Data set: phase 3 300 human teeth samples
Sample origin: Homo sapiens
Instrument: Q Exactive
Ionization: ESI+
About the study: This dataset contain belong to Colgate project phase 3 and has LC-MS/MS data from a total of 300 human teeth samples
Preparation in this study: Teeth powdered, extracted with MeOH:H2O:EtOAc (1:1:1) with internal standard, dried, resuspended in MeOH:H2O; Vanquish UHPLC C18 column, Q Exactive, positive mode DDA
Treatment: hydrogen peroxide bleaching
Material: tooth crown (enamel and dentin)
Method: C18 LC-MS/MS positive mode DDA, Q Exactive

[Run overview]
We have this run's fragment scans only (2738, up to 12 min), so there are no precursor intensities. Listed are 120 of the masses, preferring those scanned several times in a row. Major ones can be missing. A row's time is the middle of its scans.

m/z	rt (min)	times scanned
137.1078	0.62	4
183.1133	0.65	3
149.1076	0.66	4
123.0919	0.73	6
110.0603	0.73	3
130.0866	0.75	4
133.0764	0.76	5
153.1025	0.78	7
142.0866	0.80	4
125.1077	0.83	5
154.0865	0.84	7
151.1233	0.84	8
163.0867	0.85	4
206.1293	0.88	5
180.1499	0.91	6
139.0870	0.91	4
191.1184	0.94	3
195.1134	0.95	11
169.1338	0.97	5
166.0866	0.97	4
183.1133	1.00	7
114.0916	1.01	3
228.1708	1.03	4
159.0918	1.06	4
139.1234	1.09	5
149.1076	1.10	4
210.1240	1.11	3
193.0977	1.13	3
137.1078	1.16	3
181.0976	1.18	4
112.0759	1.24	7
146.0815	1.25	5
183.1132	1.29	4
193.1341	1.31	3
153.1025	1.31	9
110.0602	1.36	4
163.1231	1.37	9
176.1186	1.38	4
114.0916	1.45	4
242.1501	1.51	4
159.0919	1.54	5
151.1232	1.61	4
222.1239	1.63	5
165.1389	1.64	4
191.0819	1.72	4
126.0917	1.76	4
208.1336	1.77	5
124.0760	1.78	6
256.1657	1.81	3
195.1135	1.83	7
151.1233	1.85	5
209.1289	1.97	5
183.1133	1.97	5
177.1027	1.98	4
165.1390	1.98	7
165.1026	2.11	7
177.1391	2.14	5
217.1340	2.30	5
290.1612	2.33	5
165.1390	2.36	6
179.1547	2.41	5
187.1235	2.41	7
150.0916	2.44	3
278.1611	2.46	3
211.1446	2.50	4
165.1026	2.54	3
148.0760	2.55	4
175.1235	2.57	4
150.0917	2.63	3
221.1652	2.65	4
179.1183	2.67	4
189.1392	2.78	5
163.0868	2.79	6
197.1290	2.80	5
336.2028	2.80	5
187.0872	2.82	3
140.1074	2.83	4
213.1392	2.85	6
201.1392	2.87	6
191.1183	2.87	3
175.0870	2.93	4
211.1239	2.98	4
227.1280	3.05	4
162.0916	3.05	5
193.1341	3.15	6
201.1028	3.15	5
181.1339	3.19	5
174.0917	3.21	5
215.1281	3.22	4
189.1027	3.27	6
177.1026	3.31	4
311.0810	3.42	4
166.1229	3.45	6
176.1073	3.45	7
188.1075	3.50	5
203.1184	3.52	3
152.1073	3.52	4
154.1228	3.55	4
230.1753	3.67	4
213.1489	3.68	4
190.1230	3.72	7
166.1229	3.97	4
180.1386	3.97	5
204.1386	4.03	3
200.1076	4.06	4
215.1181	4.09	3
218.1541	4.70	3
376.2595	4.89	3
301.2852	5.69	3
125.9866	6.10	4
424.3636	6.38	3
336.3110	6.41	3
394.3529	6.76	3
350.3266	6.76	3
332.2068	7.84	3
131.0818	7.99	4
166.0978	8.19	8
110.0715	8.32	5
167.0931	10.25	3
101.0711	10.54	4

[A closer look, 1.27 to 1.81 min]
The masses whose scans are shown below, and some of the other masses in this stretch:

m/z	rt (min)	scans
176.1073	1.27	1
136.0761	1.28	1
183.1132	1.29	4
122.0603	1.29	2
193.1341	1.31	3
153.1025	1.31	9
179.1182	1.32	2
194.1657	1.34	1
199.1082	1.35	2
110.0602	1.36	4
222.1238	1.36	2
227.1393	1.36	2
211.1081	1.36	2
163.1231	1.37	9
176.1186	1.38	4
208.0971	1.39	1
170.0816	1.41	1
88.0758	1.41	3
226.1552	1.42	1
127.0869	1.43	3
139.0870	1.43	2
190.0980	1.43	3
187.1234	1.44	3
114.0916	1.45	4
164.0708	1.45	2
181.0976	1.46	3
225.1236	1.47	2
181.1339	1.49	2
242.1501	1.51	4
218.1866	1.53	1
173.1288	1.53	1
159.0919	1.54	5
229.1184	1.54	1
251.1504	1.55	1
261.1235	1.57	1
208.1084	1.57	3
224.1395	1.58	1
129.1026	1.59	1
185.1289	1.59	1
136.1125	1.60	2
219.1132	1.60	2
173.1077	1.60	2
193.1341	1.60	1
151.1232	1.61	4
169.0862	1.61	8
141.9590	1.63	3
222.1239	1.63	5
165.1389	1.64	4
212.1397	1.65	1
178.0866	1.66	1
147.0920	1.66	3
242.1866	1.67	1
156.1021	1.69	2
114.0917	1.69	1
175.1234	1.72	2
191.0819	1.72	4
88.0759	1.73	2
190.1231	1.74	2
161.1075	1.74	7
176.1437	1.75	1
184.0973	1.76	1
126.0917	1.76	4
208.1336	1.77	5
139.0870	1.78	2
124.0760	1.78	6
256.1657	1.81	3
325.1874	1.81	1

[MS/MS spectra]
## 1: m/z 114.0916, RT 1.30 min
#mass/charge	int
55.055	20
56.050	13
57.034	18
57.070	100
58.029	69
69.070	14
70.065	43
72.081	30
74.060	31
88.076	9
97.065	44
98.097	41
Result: Composition C6H12NO+; not identified further. May be an in-source fragment. (p = 1.00).
Peak formulas, by exact mass: 97.065 C6H9O+ loss of NH3; 88.076 C4H10NO+ loss of C2H2; 74.060 C3H8NO+ loss of C3H4; 72.081 C4H10N+ loss of C2H2O; 70.065 C4H8N+ loss of C2H4O; 69.070 C5H9+ loss of CH3NO; 58.029 C2H4NO+ loss of C4H8; 57.070 C4H9+ loss of C2H3NO; 57.034 C3H5O+ loss of C3H7N; 56.050 C3H6N+ loss of C3H6O; 55.055 C4H7+ loss of C2H5NO

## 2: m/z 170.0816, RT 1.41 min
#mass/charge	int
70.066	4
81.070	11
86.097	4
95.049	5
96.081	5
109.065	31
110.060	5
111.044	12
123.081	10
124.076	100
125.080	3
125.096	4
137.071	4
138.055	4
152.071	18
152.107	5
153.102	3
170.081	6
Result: Composition C8H12NO3+; not identified further. (p = 1.00).
Peak formulas, by exact mass: 170.081 C8H12NO3+ (precursor); 152.071 C8H10NO2+ loss of H2O; 138.055 C7H8NO2+ loss of CH4O; 124.076 C7H10NO+ loss of CH2O2; 111.044 C6H7O2+ loss of C2H5NO; 110.060 C6H8NO+ loss of C2H4O2; 109.065 C7H9O+ loss of CH3NO2; 96.081 C6H10N+ loss of C2H2O3; 95.049 C6H7O+ loss of C2H5NO2; 81.070 C6H9+ loss of C2H3NO3; 70.066 C4H8N+

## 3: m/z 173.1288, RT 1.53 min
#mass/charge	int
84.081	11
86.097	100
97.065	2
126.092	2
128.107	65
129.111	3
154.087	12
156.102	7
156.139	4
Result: Composition C8H17N2O2+; not identified further. (p = 1.00). Likely class: Carboxylic acids and derivatives.
Peak formulas, by exact mass: 156.102 C8H14NO2+ loss of NH3; 128.107 C7H14NO+ loss of CH3NO; 86.097 C5H12N+ loss of C3H5NO2; 84.081 C5H10N+ loss of C3H7NO2
Candidates for C8H16N2O2 [M+H]+, with the chance of each: N-(5-formamidopentyl)acetamide, CC(=O)NCCCCCNC=O (in silico) 0.11; 2-acetamido-4-methylpentanamide, CC(=O)NC(CC(C)C)C(N)=O 0.04; not listed 0.85

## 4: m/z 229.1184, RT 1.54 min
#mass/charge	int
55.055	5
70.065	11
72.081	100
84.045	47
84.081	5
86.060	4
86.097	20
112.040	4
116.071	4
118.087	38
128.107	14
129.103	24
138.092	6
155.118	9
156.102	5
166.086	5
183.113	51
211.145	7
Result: Composition C10H17N2O4+; not identified further. (p = 1.00).
Peak formulas, by exact mass: 183.113 C9H15N2O2+ loss of CH2O2; 166.086 C9H12NO2+ loss of CH5NO2; 156.102 C8H14NO2+ loss of C2H3NO2; 155.118 C8H15N2O+ loss of C2H2O3; 138.092 C8H12NO+ loss of C2H5NO3; 129.103 C6H13N2O+; 128.107 C7H14NO+; 118.087 C5H12NO2+; 86.097 C5H12N+; 84.081 C5H10N+; 84.045 C4H6NO+; 72.081 C4H10N+; 70.065 C4H8N+; 55.055 C4H7+
Candidates for C10H16N2O4 [M+H]+, with the chance of each: Pyroglutamylvaline, CC(C)C(NC(=O)C1CCC(=O)N1)C(=O)O 0.29; 3-(3,6-dioxo-5-propan-2-ylpiperazin-2-yl)propanoic acid, CC(C)C1NC(=O)C(CCC(=O)O)NC1=O 0.07; not listed 0.64

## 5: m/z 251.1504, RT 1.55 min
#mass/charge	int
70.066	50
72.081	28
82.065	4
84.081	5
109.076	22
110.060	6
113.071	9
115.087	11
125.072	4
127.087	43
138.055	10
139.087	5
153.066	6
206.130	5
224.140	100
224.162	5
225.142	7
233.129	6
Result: Ion formula probably C12H19N4O2+. (p = 0.77).
Peak formulas, by exact mass: 224.140 C11H18N3O2+ loss of HCN; 153.066 C7H9N2O2+ loss of C5H10N2; 139.087 C7H11N2O+; 138.055 C7H8NO2+; 127.087 C6H11N2O+; 125.072 C6H9N2O+; 115.087 C5H11N2O+; 113.071 C5H9N2O+; 110.060 C6H8NO+; 109.076 C6H9N2+; 84.081 C5H10N+; 82.065 C5H8N+; 72.081 C4H10N+; 70.066 C4H8N+

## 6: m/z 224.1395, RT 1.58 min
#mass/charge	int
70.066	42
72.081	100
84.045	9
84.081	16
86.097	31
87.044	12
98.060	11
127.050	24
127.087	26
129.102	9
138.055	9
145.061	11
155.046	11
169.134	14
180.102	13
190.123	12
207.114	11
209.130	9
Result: Ion formula probably C11H18N3O2+. (p = 0.72).
Peak formulas, by exact mass: 207.114 C11H15N2O2+ loss of NH3; 180.102 C10H14NO2+ loss of CH4N2; 169.134 C9H17N2O+ loss of C2HNO; 138.055 C7H8NO2+ loss of C4H10N2; 129.102 C6H13N2O+ loss of C5H5NO; 127.087 C6H11N2O+ loss of C5H7NO; 127.050 C5H7N2O2+ loss of C6H11N; 98.060 C5H8NO+; 87.044 C4H7O2+; 86.097 C5H12N+; 84.081 C5H10N+; 84.045 C4H6NO+; 72.081 C4H10N+; 70.066 C4H8N+

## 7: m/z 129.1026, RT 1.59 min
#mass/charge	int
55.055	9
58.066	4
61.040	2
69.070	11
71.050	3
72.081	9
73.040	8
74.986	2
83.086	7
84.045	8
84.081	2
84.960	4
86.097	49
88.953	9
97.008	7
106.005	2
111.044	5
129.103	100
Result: Composition C6H13N2O+; not identified further. (p = 1.00).
Peak formulas, by exact mass: 129.103 C6H13N2O+ (precursor); 86.097 C5H12N+ loss of HNCO; 84.081 C5H10N+ loss of CH3NO; 84.045 C4H6NO+ loss of C2H7N; 73.040 C2H5N2O+ loss of C4H8; 72.081 C4H10N+ loss of C2H3NO; 71.050 C4H7O+ loss of C2H6N2; 69.070 C5H9+ loss of CH4N2O; 58.066 C3H8N+ loss of C3H5NO; 55.055 C4H7+ loss of C2H6N2O

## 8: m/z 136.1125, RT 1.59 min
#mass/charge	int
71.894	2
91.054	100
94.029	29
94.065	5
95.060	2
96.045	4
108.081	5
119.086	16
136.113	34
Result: Composition C9H14N+; not identified further. (p = 1.00). Likely class: Benzene and substituted derivatives.
Peak formulas, by exact mass: 136.113 C9H14N+ (precursor); 119.086 C9H11+ loss of NH3; 108.081 C7H10N+ loss of C2H4; 94.065 C6H8N+ loss of C3H6; 91.054 C7H7+ loss of C2H7N

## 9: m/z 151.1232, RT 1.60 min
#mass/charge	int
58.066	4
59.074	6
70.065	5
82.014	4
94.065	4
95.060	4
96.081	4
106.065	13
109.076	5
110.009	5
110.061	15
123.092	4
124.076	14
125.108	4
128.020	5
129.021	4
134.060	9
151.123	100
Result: Ion formula probably C9H15N2+. (p = 0.83).
Peak formulas, by exact mass: 151.123 C9H15N2+ (precursor); 125.108 C7H13N2+ loss of C2H2; 123.092 C7H11N2+ loss of C2H4; 109.076 C6H9N2+ loss of C3H6; 106.065 C7H8N+ loss of C2H7N; 96.081 C6H10N+ loss of C3H5N; 95.060 C5H7N2+ loss of C4H8; 94.065 C6H8N+ loss of C3H7N; 70.065 C4H8N+ loss of C5H7N; 58.066 C3H8N+ loss of C6H7N
Candidates for C9H15N2 [M]+, with the chance of each: trimethyl(pyridin-2-ylmethyl)azanium, C[N+](C)(C)Cc1ccccn1 0.13; not listed 0.87

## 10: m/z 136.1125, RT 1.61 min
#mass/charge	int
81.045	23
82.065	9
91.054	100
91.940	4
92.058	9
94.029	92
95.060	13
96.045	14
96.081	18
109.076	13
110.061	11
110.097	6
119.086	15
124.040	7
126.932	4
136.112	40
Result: Composition C9H14N+; not identified further.

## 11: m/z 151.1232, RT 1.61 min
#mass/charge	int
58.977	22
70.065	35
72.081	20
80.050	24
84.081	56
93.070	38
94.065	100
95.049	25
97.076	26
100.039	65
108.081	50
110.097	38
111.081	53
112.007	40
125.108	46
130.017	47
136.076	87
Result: Ion formula probably C9H15N2+. (p = 0.55).
Peak formulas, by exact mass: 125.108 C7H13N2+ loss of C2H2; 110.097 C7H12N+ loss of C2H3N; 108.081 C7H10N+ loss of C2H5N; 97.076 C5H9N2+ loss of C4H6; 94.065 C6H8N+ loss of C3H7N; 93.070 C7H9+ loss of C2H6N2; 84.081 C5H10N+ loss of C4H5N; 80.050 C5H6N+ loss of C4H9N; 72.081 C4H10N+ loss of C5H5N; 70.065 C4H8N+ loss of C5H7N

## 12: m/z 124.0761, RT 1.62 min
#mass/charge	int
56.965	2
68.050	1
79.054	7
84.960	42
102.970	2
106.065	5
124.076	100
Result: Likely formula C7H9NO ([M+H]+, ion C7H10NO+).

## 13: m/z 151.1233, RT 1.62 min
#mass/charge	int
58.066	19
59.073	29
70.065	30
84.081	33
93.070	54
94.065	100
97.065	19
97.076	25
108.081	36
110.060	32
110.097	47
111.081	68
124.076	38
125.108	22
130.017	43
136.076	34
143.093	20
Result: Ion formula probably C9H15N2+. (p = 0.55).
Peak formulas, by exact mass: 125.108 C7H13N2+ loss of C2H2; 110.097 C7H12N+ loss of C2H3N; 108.081 C7H10N+ loss of C2H5N; 97.076 C5H9N2+ loss of C4H6; 94.065 C6H8N+ loss of C3H7N; 93.070 C7H9+ loss of C2H6N2; 84.081 C5H10N+ loss of C4H5N; 70.065 C4H8N+ loss of C5H7N; 58.066 C3H8N+ loss of C6H7N

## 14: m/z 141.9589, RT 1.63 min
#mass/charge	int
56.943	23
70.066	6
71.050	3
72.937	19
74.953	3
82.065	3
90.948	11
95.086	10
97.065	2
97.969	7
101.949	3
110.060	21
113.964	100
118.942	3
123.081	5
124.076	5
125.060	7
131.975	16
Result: Reads as iron adduct ion (FeC3H4NO2+). (p = 0.97)

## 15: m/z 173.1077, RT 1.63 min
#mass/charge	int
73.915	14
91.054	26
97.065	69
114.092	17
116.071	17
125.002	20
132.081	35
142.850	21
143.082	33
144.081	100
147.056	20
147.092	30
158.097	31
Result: Composition C11H13N2+; not identified further.

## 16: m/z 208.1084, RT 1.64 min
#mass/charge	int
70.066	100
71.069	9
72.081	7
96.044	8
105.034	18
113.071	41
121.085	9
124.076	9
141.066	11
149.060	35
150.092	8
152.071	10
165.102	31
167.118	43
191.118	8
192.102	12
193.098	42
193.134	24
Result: Likely formula C10H13N3O2 ([M+H]+, ion C10H14N3O2+). This scan alone may not settle the call. (p = 0.79).
Peak formulas, by exact mass: 165.102 C9H13N2O+ loss of HNCO; 152.071 C8H10NO2+ loss of C2H4N2; 150.092 C9H12NO+ loss of CH2N2O; 149.060 C9H9O2+ loss of CH5N3; 141.066 C6H9N2O2+ loss of C4H5N; 124.076 C7H10NO+ loss of C3H4N2O; 113.071 C5H9N2O+ loss of C5H5NO; 105.034 C7H5O+; 96.044 C5H6NO+; 72.081 C4H10N+; 70.066 C4H8N+

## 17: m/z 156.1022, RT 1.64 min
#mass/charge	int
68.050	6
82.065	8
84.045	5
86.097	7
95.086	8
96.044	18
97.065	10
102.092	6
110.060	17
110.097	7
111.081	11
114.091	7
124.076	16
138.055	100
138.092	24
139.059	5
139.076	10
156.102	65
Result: Likely formula C8H13NO2 ([M+H]+, ion C8H14NO2+).

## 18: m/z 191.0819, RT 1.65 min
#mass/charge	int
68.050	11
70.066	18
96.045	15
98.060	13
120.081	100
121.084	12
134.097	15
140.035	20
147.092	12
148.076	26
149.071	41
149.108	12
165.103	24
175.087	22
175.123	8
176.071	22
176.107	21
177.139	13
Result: Composition C10H11N2O2+; not identified further. (p = 0.95).
Peak formulas, by exact mass: 149.071 C8H9N2O+ loss of C2H2O; 148.076 C9H10NO+ loss of HNCO; 147.092 C9H11N2+ loss of CO2; 120.081 C8H10N+ loss of C2HNO2; 98.060 C5H8NO+ loss of C5H3NO; 96.045 C5H6NO+ loss of C5H5NO; 70.066 C4H8N+; 68.050 C4H6N+
Candidates, with the chance of each: Allobarbital, C=CCC1(CC=C)C(=O)NC(=O)NC1=O as [M+H-H2O]+ 0.21; O=C1Nc2cccc(O)c2C2(CC2)N1 as [M+H]+ 0.05; 5-benzylhydantoin, O=C1NC(=O)C(Cc2ccccc2)N1 as [M+H]+ 0.05; not listed 0.69

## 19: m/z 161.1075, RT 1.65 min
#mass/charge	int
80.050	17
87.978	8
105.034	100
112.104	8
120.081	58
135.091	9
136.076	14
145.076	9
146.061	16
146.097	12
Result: Ion formula probably C10H13N2+. Much of the strong signal is not assigned to this ion.

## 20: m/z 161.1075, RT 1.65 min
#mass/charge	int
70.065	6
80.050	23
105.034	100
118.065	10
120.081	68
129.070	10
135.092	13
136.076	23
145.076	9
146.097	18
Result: Ion formula probably C10H13N2+.

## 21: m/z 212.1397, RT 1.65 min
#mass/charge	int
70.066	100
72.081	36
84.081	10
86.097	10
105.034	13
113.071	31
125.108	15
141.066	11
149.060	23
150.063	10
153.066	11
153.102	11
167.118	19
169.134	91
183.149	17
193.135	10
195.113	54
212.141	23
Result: Composition C10H18N3O2+; not identified further. (p = 1.00).
Peak formulas, by exact mass: 212.141 C10H18N3O2+ (precursor); 195.113 C10H15N2O2+ loss of NH3; 169.134 C9H17N2O+ loss of HNCO; 167.118 C9H15N2O+ loss of CH3NO; 153.102 C8H13N2O+ loss of C2H5NO; 153.066 C7H9N2O2+ loss of C3H9N; 141.066 C6H9N2O2+ loss of C4H9N; 125.108 C7H13N2+ loss of C3H5NO2; 113.071 C5H9N2O+ loss of C5H9NO; 105.034 C7H5O+; 86.097 C5H12N+; 84.081 C5H10N+; 72.081 C4H10N+; 70.066 C4H8N+

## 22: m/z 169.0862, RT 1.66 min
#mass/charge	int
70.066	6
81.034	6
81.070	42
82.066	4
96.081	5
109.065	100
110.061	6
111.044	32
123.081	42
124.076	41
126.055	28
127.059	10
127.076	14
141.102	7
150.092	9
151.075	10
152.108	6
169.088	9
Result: Likely formula C9H12O3 ([M+H]+, ion C9H13O3+). (p = 0.77).
Peak formulas, by exact mass: 169.088 C9H13O3+ (precursor); 151.075 C9H11O2+ loss of H2O; 127.076 C7H11O2+ loss of C2H2O; 123.081 C8H11O+ loss of CH2O2; 111.044 C6H7O2+ loss of C3H6O; 109.065 C7H9O+ loss of C2H4O2; 81.070 C6H9+ loss of C3H4O3; 81.034 C5H5O+ loss of C4H8O2

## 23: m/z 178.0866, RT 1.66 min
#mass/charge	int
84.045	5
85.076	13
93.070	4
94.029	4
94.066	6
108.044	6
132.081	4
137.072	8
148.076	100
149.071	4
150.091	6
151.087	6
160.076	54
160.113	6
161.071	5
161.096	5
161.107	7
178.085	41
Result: Composition C10H12NO2+; not identified further. (p = 1.00).
Peak formulas, by exact mass: 178.085 C10H12NO2+ (precursor); 160.076 C10H10NO+ loss of H2O; 150.091 C9H12NO+ loss of CO; 148.076 C9H10NO+ loss of CH2O; 132.081 C9H10N+ loss of CH2O2; 108.044 C6H6NO+ loss of C4H6O; 94.066 C6H8N+ loss of C4H4O2; 84.045 C4H6NO+ loss of C6H6O

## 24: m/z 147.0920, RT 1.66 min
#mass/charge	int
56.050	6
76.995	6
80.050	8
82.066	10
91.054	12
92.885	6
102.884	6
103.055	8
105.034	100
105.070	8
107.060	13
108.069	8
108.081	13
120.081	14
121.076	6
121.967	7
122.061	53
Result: Ion formula probably C9H11N2+. This scan alone may not settle the call. Much of the strong signal is not assigned to this ion.

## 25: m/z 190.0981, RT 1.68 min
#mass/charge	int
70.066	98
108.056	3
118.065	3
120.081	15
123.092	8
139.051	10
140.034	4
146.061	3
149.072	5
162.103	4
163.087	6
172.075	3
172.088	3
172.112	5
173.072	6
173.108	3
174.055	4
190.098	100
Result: Ion formula probably C10H12N3O+. (p = 0.55).
Peak formulas, by exact mass: 190.098 C10H12N3O+ (precursor); 173.072 C10H9N2O+ loss of NH3; 163.087 C9H11N2O+ loss of HCN; 149.072 C8H9N2O+ loss of C2H3N; 123.092 C7H11N2+ loss of C3HNO; 120.081 C8H10N+ loss of C2H2N2O; 70.066 C4H8N+

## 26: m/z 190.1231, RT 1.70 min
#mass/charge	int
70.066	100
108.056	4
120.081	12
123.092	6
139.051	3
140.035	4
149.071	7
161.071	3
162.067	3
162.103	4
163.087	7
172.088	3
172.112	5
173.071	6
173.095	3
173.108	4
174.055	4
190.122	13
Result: Composition C12H16NO+; not identified further. (p = 0.92).
Peak formulas, by exact mass: 190.122 C12H16NO+ (precursor); 172.112 C12H14N+ loss of H2O; 120.081 C8H10N+ loss of C4H6O; 70.066 C4H8N+

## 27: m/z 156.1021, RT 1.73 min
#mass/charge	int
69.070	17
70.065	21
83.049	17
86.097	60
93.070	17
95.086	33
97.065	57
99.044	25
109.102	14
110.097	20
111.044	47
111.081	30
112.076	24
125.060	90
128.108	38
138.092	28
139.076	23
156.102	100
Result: Composition C8H14NO2+; not identified further. (p = 1.00).
Peak formulas, by exact mass: 156.102 C8H14NO2+ (precursor); 139.076 C8H11O2+ loss of NH3; 138.092 C8H12NO+ loss of H2O; 128.108 C7H14NO+ loss of CO; 125.060 C7H9O2+ loss of CH5N; 112.076 C6H10NO+ loss of C2H4O; 111.081 C7H11O+ loss of CH3NO; 111.044 C6H7O2+ loss of C2H7N; 110.097 C7H12N+ loss of CH2O2; 99.044 C5H7O2+ loss of C3H7N; 97.065 C6H9O+ loss of C2H5NO; 95.086 C7H11+ loss of CH3NO2; 93.070 C7H9+ loss of CH5NO2; 86.097 C5H12N+ loss of C3H2O2; 83.049 C5H7O+ loss of C3H7NO; 70.065 C4H8N+ loss of C4H6O2; 69.070 C5H9+ loss of C3H5NO2

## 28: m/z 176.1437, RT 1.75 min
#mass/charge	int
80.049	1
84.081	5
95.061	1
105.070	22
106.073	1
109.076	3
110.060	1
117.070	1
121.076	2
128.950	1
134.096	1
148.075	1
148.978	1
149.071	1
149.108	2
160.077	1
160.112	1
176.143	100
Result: Composition C12H18N+; not identified further. (p = 1.00).
Peak formulas, by exact mass: 176.143 C12H18N+ (precursor); 160.112 C11H14N+ loss of CH4; 134.096 C9H12N+ loss of C3H6; 117.070 C9H9+ loss of C3H9N; 105.070 C8H9+ loss of C4H9N; 84.081 C5H10N+ loss of C7H8

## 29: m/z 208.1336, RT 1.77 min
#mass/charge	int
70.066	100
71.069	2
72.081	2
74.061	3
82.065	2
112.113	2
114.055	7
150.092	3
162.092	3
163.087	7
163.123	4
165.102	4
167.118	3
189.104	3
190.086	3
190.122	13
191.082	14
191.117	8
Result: Composition C12H18NO2+; not identified further. (p = 0.99).
Peak formulas, by exact mass: 190.122 C12H16NO+ loss of H2O; 114.055 C5H8NO2+ loss of C7H10; 70.066 C4H8N+

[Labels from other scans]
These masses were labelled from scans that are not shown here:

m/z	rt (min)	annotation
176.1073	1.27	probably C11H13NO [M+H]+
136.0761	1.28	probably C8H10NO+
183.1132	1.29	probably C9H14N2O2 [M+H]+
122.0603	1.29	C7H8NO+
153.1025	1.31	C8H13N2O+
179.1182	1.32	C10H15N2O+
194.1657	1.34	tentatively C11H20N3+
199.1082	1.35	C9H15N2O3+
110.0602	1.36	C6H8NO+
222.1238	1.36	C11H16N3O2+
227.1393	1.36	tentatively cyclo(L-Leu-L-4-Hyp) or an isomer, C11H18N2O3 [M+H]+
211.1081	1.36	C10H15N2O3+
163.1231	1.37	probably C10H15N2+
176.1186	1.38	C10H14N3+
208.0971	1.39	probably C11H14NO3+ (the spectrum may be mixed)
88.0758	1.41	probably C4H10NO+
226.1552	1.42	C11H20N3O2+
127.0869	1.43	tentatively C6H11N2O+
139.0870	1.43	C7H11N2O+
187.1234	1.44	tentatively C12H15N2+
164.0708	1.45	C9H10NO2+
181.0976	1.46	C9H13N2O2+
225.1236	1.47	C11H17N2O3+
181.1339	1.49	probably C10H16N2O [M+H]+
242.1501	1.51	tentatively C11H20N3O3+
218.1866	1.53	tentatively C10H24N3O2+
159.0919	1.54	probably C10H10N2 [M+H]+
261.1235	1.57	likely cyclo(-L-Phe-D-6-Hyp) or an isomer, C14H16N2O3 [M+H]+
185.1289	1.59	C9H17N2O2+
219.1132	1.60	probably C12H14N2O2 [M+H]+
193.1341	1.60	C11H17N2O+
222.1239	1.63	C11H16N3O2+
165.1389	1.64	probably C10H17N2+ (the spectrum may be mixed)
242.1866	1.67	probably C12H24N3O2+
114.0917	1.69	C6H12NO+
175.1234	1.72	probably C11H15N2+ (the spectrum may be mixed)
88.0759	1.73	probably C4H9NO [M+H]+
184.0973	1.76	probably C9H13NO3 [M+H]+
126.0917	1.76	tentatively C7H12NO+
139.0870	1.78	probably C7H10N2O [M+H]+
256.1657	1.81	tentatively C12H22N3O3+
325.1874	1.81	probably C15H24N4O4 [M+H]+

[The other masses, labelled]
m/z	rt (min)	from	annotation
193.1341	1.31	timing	probably [M+NH4]+ of the molecule that gives 176.1073 (C11H13NO)
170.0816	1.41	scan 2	C8H12NO3+
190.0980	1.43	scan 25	tentatively C10H12N3O+
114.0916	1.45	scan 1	C6H12NO+
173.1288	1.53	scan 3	C8H17N2O2+
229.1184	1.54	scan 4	C10H17N2O4+
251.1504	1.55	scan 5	tentatively C12H19N4O2+
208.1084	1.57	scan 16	probably C10H13N3O2 [M+H]+
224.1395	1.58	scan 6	tentatively C11H18N3O2+
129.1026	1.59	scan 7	C6H13N2O+
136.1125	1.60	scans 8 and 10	C9H14N+
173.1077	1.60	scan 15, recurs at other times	probably C11H13N2+ (perhaps background, or a peak's tail)
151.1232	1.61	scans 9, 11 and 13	tentatively C9H15N2+
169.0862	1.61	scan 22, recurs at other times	probably C9H12O3 [M+H]+ (perhaps background, or a peak's tail)
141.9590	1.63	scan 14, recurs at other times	probably an iron adduct ion (perhaps background, or a peak's tail)
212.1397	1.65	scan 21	C10H18N3O2+
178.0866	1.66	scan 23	C10H12NO2+
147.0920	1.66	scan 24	tentatively C9H11N2+ (the spectrum may be mixed)
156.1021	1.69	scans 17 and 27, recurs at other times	probably C8H13NO2 [M+H]+ (perhaps background, or a peak's tail)
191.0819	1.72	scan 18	C10H11N2O2+
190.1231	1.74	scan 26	C12H16NO+
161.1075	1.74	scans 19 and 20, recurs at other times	tentatively C10H13N2+ (the spectrum may be mixed) (perhaps background, or a peak's tail)
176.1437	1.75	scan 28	C12H18N+
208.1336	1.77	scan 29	C12H18NO2+
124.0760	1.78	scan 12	probably C7H9NO [M+H]+

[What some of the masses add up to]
- At 1.27 min, 2 masses probably come from one molecule, C11H13NO: 176.1073 [M+H]+ and 193.1341 [M+NH4]+.